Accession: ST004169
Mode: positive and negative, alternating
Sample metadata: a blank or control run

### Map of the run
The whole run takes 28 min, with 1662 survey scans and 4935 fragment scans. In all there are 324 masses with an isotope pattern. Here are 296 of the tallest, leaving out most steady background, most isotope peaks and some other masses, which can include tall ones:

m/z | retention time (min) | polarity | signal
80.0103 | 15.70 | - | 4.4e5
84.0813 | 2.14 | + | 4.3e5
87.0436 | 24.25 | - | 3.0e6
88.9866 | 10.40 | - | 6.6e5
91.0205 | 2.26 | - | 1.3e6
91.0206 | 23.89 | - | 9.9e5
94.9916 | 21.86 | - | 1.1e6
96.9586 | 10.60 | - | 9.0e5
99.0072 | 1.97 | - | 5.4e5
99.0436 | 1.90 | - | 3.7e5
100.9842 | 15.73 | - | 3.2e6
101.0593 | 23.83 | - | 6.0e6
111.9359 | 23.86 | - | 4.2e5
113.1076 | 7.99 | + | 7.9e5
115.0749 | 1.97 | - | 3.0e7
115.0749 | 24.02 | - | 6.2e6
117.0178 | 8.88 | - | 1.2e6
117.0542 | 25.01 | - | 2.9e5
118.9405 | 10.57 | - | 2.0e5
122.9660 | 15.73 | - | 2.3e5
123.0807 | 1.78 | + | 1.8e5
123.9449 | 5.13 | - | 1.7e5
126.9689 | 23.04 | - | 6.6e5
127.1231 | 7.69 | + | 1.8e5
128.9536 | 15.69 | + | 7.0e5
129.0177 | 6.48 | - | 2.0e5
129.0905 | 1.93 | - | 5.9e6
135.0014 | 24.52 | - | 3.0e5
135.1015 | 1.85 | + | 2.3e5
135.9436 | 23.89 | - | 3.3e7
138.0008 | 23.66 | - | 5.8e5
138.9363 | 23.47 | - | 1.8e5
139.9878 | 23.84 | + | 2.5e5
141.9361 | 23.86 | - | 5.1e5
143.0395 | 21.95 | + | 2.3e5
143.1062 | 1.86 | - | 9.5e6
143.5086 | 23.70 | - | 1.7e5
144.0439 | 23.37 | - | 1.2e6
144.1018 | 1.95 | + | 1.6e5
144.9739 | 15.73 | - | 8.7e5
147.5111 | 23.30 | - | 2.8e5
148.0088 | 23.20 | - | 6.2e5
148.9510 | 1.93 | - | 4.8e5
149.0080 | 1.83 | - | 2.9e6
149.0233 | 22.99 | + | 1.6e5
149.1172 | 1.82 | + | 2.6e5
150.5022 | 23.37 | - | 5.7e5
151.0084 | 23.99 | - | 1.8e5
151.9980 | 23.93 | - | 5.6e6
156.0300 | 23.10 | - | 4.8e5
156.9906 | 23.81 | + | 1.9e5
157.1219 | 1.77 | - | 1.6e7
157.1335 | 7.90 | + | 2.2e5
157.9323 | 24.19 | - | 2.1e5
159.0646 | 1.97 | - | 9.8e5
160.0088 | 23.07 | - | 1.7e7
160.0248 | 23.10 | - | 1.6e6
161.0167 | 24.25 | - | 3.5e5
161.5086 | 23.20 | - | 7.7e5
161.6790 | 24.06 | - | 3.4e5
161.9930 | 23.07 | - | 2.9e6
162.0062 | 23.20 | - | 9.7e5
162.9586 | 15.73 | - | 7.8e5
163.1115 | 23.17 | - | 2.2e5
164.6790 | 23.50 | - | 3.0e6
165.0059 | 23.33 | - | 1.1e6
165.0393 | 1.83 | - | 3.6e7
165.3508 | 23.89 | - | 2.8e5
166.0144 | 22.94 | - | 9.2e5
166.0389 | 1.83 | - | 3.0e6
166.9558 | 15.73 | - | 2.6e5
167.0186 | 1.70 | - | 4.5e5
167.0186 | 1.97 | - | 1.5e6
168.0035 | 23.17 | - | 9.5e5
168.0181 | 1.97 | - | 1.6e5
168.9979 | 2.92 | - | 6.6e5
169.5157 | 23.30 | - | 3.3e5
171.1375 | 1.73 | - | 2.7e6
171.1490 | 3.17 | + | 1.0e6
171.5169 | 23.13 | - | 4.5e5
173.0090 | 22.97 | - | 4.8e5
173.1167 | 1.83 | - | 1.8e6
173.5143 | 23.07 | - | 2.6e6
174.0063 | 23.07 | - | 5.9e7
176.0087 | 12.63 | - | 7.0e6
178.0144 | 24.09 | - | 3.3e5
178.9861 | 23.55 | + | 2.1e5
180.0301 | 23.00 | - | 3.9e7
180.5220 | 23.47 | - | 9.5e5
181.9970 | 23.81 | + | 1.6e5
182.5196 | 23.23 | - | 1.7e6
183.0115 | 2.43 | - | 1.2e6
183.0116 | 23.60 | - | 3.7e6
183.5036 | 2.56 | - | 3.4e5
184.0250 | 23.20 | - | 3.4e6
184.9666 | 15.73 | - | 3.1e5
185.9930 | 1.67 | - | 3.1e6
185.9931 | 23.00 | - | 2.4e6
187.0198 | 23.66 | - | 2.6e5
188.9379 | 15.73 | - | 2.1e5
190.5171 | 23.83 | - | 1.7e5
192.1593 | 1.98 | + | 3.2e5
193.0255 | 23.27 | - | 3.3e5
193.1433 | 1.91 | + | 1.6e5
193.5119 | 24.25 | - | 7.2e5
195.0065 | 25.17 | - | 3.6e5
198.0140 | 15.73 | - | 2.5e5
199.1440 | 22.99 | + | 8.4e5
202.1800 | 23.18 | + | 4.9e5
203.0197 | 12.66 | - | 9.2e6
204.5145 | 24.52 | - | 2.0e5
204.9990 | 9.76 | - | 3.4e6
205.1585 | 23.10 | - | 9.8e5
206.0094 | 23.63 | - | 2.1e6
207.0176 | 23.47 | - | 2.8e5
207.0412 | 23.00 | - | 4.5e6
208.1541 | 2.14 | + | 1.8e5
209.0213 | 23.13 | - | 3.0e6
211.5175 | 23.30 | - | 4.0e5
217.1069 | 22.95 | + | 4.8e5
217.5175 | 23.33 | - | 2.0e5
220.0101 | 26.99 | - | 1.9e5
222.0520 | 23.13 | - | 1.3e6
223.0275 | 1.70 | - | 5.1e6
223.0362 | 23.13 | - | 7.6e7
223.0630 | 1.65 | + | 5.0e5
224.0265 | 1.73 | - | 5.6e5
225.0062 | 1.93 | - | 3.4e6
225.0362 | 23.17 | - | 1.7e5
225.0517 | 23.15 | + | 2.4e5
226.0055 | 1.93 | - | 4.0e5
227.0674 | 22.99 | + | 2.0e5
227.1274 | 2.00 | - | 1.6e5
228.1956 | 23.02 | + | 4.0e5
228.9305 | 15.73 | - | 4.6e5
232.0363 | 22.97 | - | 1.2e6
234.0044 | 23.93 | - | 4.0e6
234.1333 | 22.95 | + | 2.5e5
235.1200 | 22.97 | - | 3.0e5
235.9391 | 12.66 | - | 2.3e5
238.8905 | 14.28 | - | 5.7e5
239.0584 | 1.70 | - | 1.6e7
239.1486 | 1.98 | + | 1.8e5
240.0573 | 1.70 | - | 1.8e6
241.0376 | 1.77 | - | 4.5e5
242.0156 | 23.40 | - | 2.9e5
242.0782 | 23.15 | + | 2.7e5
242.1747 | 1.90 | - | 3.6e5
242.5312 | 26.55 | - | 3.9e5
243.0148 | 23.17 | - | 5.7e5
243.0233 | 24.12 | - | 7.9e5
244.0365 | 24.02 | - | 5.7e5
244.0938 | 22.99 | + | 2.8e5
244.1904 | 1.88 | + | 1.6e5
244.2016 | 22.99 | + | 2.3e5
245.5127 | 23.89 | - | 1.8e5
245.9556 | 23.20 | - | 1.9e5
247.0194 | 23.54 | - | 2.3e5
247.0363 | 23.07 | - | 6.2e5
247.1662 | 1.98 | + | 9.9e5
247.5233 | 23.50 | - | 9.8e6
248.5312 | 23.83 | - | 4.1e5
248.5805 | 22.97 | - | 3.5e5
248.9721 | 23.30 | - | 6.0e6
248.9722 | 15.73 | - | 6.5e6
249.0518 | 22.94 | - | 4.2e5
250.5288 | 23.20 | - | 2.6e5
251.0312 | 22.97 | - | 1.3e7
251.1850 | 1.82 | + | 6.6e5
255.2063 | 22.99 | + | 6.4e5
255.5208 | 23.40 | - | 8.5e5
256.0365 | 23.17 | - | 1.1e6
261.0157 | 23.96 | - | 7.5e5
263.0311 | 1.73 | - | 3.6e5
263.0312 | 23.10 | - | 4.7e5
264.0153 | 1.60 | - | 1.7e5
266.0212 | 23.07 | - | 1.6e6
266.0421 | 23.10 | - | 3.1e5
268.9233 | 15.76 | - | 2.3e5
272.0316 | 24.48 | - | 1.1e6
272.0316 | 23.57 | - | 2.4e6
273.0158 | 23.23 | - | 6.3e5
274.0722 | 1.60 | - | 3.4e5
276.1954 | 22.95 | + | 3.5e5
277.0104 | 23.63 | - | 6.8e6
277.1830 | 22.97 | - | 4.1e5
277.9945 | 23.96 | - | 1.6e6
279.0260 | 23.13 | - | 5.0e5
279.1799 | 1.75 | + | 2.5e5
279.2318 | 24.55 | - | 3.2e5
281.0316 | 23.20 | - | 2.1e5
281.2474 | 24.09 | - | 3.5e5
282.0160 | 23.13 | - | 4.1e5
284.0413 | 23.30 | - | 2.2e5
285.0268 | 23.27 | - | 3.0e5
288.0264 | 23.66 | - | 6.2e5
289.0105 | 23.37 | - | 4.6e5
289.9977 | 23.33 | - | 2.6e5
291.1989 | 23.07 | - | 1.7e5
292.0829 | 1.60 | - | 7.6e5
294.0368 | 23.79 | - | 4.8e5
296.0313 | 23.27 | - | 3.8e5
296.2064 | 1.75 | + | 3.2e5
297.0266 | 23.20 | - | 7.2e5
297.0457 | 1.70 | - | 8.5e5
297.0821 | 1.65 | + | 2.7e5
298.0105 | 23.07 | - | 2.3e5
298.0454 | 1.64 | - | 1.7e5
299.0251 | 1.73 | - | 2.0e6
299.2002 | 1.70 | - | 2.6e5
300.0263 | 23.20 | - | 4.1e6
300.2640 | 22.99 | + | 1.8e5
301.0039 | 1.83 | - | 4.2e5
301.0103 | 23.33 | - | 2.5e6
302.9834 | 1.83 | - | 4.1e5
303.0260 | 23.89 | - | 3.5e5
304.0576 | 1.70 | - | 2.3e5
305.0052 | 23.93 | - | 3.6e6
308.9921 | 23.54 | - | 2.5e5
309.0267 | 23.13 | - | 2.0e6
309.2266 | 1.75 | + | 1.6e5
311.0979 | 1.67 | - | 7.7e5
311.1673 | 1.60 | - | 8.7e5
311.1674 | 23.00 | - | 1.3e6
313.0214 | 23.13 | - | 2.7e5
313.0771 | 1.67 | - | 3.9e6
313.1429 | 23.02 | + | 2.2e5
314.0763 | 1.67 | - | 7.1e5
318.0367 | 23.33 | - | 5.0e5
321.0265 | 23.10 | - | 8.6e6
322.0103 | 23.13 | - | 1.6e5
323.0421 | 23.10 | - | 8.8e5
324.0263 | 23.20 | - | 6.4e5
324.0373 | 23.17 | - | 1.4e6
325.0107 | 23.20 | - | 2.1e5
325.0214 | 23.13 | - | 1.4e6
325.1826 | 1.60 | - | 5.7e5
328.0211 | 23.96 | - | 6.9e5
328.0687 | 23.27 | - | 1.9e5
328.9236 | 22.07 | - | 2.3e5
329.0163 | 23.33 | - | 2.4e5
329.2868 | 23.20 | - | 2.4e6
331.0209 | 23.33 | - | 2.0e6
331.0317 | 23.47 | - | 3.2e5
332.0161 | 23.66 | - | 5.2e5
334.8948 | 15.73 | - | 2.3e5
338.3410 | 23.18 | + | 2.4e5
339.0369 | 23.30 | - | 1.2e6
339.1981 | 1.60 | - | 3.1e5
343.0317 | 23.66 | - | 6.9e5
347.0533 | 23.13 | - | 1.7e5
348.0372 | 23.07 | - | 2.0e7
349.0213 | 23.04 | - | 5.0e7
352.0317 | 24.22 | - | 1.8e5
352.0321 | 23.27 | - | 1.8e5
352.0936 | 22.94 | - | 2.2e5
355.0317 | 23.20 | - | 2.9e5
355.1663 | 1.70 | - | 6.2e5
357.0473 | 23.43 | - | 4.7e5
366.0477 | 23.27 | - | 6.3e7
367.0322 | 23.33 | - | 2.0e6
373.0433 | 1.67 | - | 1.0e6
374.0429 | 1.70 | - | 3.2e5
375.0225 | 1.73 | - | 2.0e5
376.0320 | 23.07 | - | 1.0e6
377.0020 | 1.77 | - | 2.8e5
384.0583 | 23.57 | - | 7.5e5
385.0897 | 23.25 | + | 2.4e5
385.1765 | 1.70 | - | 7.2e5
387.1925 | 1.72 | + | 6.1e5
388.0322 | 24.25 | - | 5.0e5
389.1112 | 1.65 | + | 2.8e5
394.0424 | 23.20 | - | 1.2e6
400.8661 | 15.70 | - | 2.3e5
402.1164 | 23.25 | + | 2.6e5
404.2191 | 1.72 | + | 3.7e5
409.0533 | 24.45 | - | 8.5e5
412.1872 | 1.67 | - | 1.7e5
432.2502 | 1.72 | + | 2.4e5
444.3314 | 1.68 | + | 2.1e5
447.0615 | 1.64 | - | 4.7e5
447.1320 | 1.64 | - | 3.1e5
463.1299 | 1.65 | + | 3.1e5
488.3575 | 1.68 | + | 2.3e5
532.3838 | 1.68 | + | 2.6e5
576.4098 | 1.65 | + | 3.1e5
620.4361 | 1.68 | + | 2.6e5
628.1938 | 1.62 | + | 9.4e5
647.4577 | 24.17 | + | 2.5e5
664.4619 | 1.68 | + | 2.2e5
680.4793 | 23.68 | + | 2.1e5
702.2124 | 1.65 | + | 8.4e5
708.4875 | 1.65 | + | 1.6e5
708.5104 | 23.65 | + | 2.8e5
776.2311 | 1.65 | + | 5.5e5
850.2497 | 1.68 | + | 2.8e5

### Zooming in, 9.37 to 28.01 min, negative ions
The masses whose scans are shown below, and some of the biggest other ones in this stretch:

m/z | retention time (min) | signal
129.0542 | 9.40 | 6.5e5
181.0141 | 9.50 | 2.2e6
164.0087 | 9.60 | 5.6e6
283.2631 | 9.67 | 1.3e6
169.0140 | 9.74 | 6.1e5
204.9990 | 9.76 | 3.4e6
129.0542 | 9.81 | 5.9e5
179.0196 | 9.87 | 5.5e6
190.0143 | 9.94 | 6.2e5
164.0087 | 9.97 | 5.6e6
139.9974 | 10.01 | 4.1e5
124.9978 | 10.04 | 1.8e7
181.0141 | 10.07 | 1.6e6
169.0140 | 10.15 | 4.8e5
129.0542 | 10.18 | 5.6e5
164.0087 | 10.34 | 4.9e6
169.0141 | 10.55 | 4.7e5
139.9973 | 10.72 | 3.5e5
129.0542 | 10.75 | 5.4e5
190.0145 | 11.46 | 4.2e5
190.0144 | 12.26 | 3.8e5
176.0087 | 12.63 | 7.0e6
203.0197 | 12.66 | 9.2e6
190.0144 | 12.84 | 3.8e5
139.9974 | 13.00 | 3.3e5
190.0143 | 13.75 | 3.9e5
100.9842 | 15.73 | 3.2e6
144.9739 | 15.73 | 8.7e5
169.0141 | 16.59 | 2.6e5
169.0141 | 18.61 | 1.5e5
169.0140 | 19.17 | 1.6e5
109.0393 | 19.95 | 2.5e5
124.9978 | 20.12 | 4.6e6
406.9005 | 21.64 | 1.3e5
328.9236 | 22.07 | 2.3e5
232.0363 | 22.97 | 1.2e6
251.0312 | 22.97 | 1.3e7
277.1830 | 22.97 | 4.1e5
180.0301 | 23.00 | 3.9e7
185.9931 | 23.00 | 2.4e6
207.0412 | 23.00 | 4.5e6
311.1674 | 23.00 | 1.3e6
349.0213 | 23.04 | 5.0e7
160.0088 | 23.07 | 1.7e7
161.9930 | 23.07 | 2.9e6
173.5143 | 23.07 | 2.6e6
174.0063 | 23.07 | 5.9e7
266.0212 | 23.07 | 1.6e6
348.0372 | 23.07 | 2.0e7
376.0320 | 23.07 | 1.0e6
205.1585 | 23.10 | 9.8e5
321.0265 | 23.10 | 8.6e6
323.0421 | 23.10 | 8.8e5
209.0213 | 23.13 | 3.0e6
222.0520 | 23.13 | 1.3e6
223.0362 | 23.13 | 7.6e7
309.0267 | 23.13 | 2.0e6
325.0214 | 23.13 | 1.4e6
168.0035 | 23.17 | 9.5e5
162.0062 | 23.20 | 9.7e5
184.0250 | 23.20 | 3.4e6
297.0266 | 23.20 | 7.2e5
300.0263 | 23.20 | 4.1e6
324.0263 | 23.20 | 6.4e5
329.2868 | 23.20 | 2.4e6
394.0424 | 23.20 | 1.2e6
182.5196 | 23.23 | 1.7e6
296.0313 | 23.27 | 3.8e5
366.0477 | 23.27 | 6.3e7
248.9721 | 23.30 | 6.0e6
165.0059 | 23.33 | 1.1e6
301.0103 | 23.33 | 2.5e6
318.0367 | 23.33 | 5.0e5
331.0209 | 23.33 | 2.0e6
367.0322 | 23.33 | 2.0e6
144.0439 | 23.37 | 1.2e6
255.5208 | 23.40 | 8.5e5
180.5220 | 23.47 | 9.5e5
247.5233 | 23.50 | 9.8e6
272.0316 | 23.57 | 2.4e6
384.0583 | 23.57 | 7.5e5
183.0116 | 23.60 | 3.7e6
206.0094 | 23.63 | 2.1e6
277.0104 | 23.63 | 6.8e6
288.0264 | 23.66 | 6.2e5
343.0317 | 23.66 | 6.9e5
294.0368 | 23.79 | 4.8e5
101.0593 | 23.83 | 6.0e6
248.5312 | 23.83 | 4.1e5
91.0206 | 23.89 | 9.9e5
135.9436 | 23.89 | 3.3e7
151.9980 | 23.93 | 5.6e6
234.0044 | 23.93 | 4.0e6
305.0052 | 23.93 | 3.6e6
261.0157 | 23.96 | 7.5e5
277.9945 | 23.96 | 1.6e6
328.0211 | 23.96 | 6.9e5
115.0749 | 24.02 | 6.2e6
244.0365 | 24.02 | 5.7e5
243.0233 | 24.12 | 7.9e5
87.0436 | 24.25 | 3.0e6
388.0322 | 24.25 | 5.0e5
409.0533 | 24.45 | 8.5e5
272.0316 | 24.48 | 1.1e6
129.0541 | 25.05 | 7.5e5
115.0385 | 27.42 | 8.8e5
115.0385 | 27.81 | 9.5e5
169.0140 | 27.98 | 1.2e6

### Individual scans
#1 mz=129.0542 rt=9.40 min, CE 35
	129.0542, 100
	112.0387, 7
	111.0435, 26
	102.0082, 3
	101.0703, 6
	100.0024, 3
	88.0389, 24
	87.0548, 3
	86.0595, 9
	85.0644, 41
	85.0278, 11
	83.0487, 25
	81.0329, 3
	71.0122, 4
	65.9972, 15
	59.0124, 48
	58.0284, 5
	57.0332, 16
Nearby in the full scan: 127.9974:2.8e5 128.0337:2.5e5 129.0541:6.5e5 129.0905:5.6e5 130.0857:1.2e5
Composition C6H9O3-; not identified further. The spectrum may be mixed.

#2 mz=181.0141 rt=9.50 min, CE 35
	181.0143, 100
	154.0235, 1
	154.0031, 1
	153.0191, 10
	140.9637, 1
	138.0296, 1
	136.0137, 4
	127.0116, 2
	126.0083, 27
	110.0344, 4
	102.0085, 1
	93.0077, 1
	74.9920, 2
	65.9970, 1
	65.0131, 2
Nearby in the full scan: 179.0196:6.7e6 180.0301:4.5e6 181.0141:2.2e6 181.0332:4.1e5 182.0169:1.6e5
Reads as magnesium adduct ion (MgC10H5O2-). Confidence 0.59.

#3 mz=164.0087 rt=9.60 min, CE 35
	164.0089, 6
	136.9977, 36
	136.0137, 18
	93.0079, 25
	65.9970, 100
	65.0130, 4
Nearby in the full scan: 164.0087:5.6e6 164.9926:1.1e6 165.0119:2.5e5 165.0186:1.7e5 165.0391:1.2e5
Reads as magnesium adduct ion (MgC5H4N2O3-). Confidence 0.56.

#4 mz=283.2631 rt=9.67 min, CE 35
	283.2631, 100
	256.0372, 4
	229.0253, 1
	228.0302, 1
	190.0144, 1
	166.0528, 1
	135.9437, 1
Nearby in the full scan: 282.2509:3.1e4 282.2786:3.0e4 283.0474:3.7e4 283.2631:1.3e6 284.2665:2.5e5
Composition C18H35O2-; not identified further. A better scan would help confirm this.

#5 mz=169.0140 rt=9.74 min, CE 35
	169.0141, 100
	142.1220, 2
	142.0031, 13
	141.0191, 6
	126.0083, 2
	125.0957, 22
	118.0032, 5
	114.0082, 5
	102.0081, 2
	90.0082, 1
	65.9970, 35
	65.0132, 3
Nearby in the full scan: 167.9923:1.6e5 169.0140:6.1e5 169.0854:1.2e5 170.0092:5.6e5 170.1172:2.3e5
Reads as magnesium adduct ion (MgC7H3N3O-). Confidence 0.65.

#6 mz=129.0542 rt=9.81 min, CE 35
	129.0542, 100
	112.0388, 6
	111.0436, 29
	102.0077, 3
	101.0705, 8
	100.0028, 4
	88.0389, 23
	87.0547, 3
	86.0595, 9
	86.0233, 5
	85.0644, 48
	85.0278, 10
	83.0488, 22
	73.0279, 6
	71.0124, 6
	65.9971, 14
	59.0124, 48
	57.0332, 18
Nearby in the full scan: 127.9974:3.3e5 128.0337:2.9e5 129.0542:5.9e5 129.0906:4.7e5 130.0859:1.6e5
Composition C6H9O3-; not identified further.

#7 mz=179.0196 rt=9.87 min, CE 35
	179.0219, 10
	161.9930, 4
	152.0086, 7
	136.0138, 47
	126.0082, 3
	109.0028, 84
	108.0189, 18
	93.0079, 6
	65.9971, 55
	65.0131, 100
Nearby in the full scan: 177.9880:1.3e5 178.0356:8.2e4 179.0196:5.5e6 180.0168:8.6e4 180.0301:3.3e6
Tentative composition C5H7O7-. Another ion of the same compound would help confirm this. Much of the strong signal is not assigned to this ion.

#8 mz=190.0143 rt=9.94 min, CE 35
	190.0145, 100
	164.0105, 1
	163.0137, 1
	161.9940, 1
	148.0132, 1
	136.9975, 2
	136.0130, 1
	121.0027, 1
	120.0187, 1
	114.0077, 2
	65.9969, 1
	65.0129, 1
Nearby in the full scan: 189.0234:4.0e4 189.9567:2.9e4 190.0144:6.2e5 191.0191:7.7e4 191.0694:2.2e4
Reads as magnesium adduct ion (MgC5H9NO3Cl-). Confidence 0.63.

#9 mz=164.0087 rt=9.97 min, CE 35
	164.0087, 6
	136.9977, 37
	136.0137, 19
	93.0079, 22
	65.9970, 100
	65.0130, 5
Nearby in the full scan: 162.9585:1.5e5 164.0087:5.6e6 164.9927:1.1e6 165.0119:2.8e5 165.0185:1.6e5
Reads as magnesium adduct ion (MgC5H4N2O3-). Confidence 0.56.

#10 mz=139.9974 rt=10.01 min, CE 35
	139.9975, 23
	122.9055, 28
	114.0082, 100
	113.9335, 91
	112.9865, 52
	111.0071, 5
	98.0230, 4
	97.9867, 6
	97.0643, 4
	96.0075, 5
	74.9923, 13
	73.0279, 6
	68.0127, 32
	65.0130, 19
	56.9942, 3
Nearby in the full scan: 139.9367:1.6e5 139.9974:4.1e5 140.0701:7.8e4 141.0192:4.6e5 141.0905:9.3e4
Reads as magnesium adduct ion (MgC5H3NONa-). Confidence 0.52.

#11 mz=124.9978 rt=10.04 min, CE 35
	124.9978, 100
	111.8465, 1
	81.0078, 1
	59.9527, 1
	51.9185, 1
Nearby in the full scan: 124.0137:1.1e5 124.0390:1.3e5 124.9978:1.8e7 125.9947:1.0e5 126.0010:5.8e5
Likely inorganic or metal-containing ion. Confidence 0.65.

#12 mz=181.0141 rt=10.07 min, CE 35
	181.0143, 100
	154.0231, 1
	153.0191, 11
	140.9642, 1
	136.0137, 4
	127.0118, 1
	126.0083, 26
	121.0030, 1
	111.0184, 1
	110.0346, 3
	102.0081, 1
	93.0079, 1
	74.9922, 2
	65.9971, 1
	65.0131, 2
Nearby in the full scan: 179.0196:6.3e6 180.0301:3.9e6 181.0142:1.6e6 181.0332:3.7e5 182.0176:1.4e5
Reads as magnesium adduct ion (MgC10H5O2-). Confidence 0.59.

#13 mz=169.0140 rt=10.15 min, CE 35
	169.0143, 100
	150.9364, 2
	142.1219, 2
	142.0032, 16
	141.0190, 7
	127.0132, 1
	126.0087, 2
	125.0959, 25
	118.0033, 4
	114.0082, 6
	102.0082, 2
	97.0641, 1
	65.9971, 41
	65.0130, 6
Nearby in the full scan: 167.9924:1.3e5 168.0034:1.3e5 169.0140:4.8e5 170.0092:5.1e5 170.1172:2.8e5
Reads as magnesium adduct ion (MgC7H3N3O-). Confidence 0.65.

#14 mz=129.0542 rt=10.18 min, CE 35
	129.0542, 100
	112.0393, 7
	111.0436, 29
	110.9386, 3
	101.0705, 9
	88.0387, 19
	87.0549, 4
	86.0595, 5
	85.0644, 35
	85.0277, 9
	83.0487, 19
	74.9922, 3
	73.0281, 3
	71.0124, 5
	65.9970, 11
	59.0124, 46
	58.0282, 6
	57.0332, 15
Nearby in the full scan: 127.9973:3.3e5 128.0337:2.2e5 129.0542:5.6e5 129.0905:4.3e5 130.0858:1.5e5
Composition C6H9O3-; not identified further.

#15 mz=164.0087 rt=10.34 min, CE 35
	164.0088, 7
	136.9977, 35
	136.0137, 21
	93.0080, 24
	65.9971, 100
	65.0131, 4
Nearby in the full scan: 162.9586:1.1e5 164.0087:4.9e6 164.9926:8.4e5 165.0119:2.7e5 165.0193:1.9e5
Reads as magnesium adduct ion (MgC5H4N2O3-). Confidence 0.56.

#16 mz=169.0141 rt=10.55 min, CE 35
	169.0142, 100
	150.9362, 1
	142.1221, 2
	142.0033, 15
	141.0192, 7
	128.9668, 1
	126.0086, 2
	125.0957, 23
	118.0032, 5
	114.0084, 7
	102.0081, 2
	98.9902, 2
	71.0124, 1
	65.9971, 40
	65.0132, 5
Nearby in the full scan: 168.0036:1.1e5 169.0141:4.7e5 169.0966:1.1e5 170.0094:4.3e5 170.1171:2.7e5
Reads as magnesium adduct ion (MgC7H3N3O-). Confidence 0.65.

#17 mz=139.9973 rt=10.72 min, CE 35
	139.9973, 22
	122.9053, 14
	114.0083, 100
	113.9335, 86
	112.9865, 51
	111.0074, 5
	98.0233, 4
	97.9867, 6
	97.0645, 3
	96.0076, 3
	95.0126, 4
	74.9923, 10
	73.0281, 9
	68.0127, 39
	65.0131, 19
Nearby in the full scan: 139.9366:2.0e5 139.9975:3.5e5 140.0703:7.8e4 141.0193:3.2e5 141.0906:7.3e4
Reads as magnesium adduct ion (MgC5H3NONa-). Confidence 0.52. The spectrum may be mixed.

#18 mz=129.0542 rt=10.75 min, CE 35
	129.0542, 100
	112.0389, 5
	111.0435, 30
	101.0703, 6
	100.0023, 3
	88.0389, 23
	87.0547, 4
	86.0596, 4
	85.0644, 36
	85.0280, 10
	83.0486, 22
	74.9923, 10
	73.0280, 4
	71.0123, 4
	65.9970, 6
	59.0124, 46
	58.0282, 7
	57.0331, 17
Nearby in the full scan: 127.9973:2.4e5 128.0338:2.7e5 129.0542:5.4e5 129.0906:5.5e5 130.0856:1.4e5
Composition C6H9O3-; not identified further. The spectrum may be mixed.

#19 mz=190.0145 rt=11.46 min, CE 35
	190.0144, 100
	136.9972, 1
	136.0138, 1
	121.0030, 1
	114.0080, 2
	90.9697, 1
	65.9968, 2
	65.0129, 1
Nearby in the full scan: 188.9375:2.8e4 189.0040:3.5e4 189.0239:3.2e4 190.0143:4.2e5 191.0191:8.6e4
Reads as magnesium adduct ion (MgC5H9NO3Cl-). Confidence 0.63.

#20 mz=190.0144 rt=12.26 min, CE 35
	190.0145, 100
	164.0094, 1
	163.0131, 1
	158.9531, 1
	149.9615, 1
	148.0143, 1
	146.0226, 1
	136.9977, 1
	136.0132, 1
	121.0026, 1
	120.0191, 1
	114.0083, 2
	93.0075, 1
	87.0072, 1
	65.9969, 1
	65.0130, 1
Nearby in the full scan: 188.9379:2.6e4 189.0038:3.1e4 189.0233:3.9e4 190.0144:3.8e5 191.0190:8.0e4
Reads as magnesium adduct ion (MgC5H9NO3Cl-). Confidence 0.63.

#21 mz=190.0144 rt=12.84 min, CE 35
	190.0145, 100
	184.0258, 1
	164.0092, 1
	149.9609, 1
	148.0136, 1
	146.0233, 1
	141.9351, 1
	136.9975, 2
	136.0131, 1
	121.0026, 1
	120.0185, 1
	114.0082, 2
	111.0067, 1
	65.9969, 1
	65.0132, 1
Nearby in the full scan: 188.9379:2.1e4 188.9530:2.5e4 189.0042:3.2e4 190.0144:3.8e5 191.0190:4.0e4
Reads as magnesium adduct ion (MgC5H9NO3Cl-). Confidence 0.63.

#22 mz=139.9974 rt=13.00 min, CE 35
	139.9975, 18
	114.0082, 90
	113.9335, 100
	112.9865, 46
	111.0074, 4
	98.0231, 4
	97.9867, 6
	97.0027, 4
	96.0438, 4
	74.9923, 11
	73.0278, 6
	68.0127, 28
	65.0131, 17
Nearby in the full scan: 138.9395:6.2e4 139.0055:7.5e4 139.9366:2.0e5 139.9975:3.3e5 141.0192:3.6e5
Reads as magnesium adduct ion (MgC5H3NONa-). Confidence 0.52.

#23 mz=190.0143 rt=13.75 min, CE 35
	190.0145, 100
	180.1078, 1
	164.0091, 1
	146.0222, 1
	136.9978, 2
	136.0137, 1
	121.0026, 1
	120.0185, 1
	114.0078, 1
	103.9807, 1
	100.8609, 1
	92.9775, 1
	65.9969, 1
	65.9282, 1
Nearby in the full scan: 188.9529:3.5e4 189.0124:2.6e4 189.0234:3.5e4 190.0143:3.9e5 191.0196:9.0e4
Reads as magnesium adduct ion (MgC5H9NO3Cl-). Confidence 0.63.

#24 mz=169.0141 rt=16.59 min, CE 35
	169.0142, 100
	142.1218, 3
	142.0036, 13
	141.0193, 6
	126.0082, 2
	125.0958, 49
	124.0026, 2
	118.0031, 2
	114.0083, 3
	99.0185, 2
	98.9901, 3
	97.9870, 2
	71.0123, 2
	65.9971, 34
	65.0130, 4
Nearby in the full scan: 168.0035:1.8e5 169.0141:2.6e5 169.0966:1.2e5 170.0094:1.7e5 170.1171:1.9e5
Reads as magnesium adduct ion (MgC7H3N3O-). Confidence 0.65.

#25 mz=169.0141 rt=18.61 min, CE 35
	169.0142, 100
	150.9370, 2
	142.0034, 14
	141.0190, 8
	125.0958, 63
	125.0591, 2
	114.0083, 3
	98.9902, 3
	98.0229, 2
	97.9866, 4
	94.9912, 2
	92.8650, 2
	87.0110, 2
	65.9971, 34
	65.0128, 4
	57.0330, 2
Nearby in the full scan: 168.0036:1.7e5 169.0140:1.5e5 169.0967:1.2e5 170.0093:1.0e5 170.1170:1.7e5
Reads as magnesium adduct ion (MgC7H3N3O-). Confidence 0.65. The spectrum may be mixed.

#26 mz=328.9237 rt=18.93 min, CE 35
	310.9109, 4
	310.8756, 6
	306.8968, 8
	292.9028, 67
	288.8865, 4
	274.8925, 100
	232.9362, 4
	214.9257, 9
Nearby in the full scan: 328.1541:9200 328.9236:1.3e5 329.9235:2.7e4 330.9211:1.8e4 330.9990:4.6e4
Likely inorganic or metal-containing ion. Confidence 0.80.

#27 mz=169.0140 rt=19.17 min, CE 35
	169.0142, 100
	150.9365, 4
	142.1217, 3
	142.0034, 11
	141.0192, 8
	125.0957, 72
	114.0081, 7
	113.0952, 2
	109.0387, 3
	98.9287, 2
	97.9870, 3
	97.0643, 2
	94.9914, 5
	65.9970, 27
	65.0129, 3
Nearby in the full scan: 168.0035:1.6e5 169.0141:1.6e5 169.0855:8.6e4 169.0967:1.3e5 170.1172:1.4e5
Reads as magnesium adduct ion (MgC7H3N3O-). Confidence 0.65. The spectrum may be mixed.

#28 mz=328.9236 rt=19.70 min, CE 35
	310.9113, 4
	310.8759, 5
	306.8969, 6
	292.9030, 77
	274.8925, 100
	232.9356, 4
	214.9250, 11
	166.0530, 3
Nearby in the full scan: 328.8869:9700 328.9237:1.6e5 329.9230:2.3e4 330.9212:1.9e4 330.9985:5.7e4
Likely inorganic or metal-containing ion. Confidence 0.80.

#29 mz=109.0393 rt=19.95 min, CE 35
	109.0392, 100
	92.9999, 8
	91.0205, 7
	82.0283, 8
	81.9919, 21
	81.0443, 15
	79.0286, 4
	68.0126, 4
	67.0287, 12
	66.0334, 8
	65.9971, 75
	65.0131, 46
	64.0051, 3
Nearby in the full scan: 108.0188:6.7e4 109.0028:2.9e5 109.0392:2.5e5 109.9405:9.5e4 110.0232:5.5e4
Reads as magnesium adduct ion (MgC4H7NO-). Confidence 0.63. The spectrum may be mixed.

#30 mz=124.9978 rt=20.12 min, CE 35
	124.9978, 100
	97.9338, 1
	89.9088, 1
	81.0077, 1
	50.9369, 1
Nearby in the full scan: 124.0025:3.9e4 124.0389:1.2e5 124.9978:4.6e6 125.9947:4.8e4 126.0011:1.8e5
Likely inorganic or metal-containing ion. Confidence 0.65.

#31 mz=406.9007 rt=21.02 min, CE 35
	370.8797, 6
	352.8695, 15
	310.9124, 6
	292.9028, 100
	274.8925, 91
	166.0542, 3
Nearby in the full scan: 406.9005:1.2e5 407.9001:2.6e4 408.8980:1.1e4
Likely inorganic or metal-containing ion. Confidence 0.80.

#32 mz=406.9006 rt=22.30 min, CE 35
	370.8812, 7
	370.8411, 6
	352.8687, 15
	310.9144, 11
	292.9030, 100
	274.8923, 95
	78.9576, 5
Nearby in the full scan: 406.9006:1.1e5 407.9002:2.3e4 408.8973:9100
Likely inorganic or metal-containing ion. Confidence 0.80.

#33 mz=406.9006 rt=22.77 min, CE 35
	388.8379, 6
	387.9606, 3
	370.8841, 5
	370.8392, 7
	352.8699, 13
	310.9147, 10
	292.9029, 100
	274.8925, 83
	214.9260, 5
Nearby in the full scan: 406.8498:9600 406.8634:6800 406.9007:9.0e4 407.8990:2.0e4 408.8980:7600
Likely inorganic or metal-containing ion. Confidence 0.80.

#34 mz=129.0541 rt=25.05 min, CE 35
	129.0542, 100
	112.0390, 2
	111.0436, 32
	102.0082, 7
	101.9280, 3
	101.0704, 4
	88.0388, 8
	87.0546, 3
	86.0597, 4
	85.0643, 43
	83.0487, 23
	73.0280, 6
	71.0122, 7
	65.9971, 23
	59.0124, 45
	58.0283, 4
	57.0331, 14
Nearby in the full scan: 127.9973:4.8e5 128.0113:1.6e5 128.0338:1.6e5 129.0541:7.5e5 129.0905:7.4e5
Composition C6H9O3-; not identified further. The spectrum may be mixed.

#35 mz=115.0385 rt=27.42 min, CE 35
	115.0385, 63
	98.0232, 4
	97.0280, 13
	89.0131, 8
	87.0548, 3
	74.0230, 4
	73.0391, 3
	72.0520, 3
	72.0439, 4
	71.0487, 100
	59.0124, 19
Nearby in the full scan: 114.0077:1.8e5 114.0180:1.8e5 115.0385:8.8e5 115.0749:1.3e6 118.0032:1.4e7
C5H7O3-; most likely C5H8O3 as [M-H]-. No structure assigned. Confidence 0.84. The spectrum may be mixed.
Ranked candidates for C5H8O3 [M-H]-: 5-oxopentanoate, O=CCCCC(=O)O, p=0.18; Levulinic acid, CC(=O)CCC(=O)O, p=0.07; 4-hydroxypent-2-enoic acid, CC(O)C=CC(=O)O, p=0.06; 2-Methylacetoacetic acid, CC(=O)C(C)C(=O)O, p=0.04; 5-hydroxypent-4-enoic acid, O=C(O)CCC=CO (in silico), p=0.03; other, p=0.62
Annotated peaks: 59.0124: C2H3O2- loss of C3H4O; 71.0487: C4H7O- loss of CO2

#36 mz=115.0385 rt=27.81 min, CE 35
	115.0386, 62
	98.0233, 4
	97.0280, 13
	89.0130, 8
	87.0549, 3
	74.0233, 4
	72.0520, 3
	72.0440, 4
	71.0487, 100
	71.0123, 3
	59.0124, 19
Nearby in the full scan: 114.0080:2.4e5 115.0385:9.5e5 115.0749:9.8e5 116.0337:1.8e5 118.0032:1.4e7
C5H7O3-; most likely C5H8O3 as [M-H]-. No structure assigned. Confidence 0.84. The spectrum may be mixed.
Ranked candidates for C5H8O3 [M-H]-: 5-oxopentanoate, O=CCCCC(=O)O, p=0.18; Levulinic acid, CC(=O)CCC(=O)O, p=0.07; 4-hydroxypent-2-enoic acid, CC(O)C=CC(=O)O, p=0.06; 2-Methylacetoacetic acid, CC(=O)C(C)C(=O)O, p=0.04; 5-hydroxypent-4-enoic acid, O=C(O)CCC=CO (in silico), p=0.03; other, p=0.62
Annotated peaks: 59.0124: C2H3O2- loss of C3H4O; 71.0487: C4H7O- loss of CO2

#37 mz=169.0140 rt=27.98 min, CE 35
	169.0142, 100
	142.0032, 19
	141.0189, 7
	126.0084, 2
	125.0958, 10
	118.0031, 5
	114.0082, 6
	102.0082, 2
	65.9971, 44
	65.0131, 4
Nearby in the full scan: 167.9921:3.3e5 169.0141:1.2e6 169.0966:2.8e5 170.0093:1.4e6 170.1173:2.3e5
Reads as magnesium adduct ion (MgC7H3N3O-). Confidence 0.65.

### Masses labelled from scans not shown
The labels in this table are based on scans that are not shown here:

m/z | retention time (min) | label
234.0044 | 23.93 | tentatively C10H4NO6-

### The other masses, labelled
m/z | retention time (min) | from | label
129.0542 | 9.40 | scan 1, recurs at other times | probably C6H9O3- (the spectrum may be mixed) (perhaps background, or a peak's tail)
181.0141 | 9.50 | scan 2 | probably a magnesium adduct ion
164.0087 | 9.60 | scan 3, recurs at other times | probably a magnesium adduct ion (perhaps background, or a peak's tail)
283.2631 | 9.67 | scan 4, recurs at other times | probably C18H35O2- (perhaps background, or a peak's tail)
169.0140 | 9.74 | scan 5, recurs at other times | probably a magnesium adduct ion (perhaps background, or a peak's tail)
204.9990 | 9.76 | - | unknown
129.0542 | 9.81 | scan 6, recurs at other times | probably C6H9O3- (perhaps background, or a peak's tail)
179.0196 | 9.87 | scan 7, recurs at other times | tentatively C5H7O7- (the spectrum may be mixed) (perhaps background, or a peak's tail)
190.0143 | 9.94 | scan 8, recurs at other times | probably a magnesium adduct ion (perhaps background, or a peak's tail)
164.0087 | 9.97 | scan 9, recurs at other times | probably a magnesium adduct ion (perhaps background, or a peak's tail)
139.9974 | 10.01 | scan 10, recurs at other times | probably a magnesium adduct ion (perhaps background, or a peak's tail)
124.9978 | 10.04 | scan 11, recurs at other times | probably an inorganic or metal-containing ion (perhaps background, or a peak's tail)
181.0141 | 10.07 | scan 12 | probably a magnesium adduct ion
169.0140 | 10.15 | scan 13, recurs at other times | probably a magnesium adduct ion (perhaps background, or a peak's tail)
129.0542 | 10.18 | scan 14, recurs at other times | probably C6H9O3- (perhaps background, or a peak's tail)
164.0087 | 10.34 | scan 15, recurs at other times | probably a magnesium adduct ion (perhaps background, or a peak's tail)
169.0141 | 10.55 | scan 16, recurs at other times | probably a magnesium adduct ion (perhaps background, or a peak's tail)
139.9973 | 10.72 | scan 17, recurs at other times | probably a magnesium adduct ion (perhaps background, or a peak's tail)
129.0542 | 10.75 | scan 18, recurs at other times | probably C6H9O3- (the spectrum may be mixed) (perhaps background, or a peak's tail)
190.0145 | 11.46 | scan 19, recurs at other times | probably a magnesium adduct ion (perhaps background, or a peak's tail)
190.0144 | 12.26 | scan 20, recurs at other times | probably a magnesium adduct ion (perhaps background, or a peak's tail)
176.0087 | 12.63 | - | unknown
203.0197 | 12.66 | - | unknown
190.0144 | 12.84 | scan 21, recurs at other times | probably a magnesium adduct ion (perhaps background, or a peak's tail)
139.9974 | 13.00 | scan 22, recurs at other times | probably a magnesium adduct ion (perhaps background, or a peak's tail)
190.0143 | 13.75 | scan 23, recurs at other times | probably a magnesium adduct ion (perhaps background, or a peak's tail)
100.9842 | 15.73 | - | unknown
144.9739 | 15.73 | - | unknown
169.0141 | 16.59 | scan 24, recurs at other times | probably a magnesium adduct ion (perhaps background, or a peak's tail)
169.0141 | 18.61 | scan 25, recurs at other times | probably a magnesium adduct ion (perhaps background, or a peak's tail)
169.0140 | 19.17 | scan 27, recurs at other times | probably a magnesium adduct ion (perhaps background, or a peak's tail)
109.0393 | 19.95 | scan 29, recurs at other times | probably a magnesium adduct ion (perhaps background, or a peak's tail)
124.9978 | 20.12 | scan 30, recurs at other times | probably an inorganic or metal-containing ion (perhaps background, or a peak's tail)
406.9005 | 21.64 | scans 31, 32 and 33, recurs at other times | probably an inorganic or metal-containing ion (perhaps background, or a peak's tail)
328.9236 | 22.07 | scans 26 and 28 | probably an inorganic or metal-containing ion
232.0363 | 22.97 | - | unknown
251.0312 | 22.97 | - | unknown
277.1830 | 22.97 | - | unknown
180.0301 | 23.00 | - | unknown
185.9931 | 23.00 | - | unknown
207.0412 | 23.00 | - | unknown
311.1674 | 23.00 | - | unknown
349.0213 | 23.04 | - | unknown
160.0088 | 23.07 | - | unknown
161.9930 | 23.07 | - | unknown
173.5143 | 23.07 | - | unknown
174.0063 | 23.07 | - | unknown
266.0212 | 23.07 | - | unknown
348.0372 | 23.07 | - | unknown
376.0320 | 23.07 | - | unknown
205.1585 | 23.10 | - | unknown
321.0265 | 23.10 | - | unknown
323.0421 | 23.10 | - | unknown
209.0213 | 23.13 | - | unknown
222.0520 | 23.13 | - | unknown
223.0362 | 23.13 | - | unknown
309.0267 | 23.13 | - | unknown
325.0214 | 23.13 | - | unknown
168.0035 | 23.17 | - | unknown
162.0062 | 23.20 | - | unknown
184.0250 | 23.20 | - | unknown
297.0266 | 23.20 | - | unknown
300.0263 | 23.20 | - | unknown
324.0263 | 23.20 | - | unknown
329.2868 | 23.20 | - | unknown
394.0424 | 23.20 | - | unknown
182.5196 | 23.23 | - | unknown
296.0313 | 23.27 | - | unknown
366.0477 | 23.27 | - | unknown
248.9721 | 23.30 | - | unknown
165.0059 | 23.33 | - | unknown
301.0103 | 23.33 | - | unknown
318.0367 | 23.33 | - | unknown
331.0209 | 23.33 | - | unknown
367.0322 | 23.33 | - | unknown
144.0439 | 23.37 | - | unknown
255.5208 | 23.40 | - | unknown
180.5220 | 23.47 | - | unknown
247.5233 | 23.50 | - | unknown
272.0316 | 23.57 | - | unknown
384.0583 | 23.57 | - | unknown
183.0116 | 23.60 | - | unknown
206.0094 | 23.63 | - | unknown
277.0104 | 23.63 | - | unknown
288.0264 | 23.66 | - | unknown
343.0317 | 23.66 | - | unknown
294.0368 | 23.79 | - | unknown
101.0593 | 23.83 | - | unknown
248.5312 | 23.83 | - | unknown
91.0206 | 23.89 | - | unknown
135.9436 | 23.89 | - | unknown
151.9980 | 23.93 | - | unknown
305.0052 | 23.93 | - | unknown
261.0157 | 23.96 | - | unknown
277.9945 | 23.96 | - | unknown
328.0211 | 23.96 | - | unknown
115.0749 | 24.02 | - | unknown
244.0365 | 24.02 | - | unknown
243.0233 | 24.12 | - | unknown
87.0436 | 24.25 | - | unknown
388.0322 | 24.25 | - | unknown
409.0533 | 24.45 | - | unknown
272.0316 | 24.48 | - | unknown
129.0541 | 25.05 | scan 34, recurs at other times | probably C6H9O3- (the spectrum may be mixed) (perhaps background, or a peak's tail)
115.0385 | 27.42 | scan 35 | probably C5H8O3 [M-H]- (the spectrum may be mixed)
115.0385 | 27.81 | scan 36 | probably C5H8O3 [M-H]- (the spectrum may be mixed)
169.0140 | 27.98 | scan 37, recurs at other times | probably a magnesium adduct ion (perhaps background, or a peak's tail)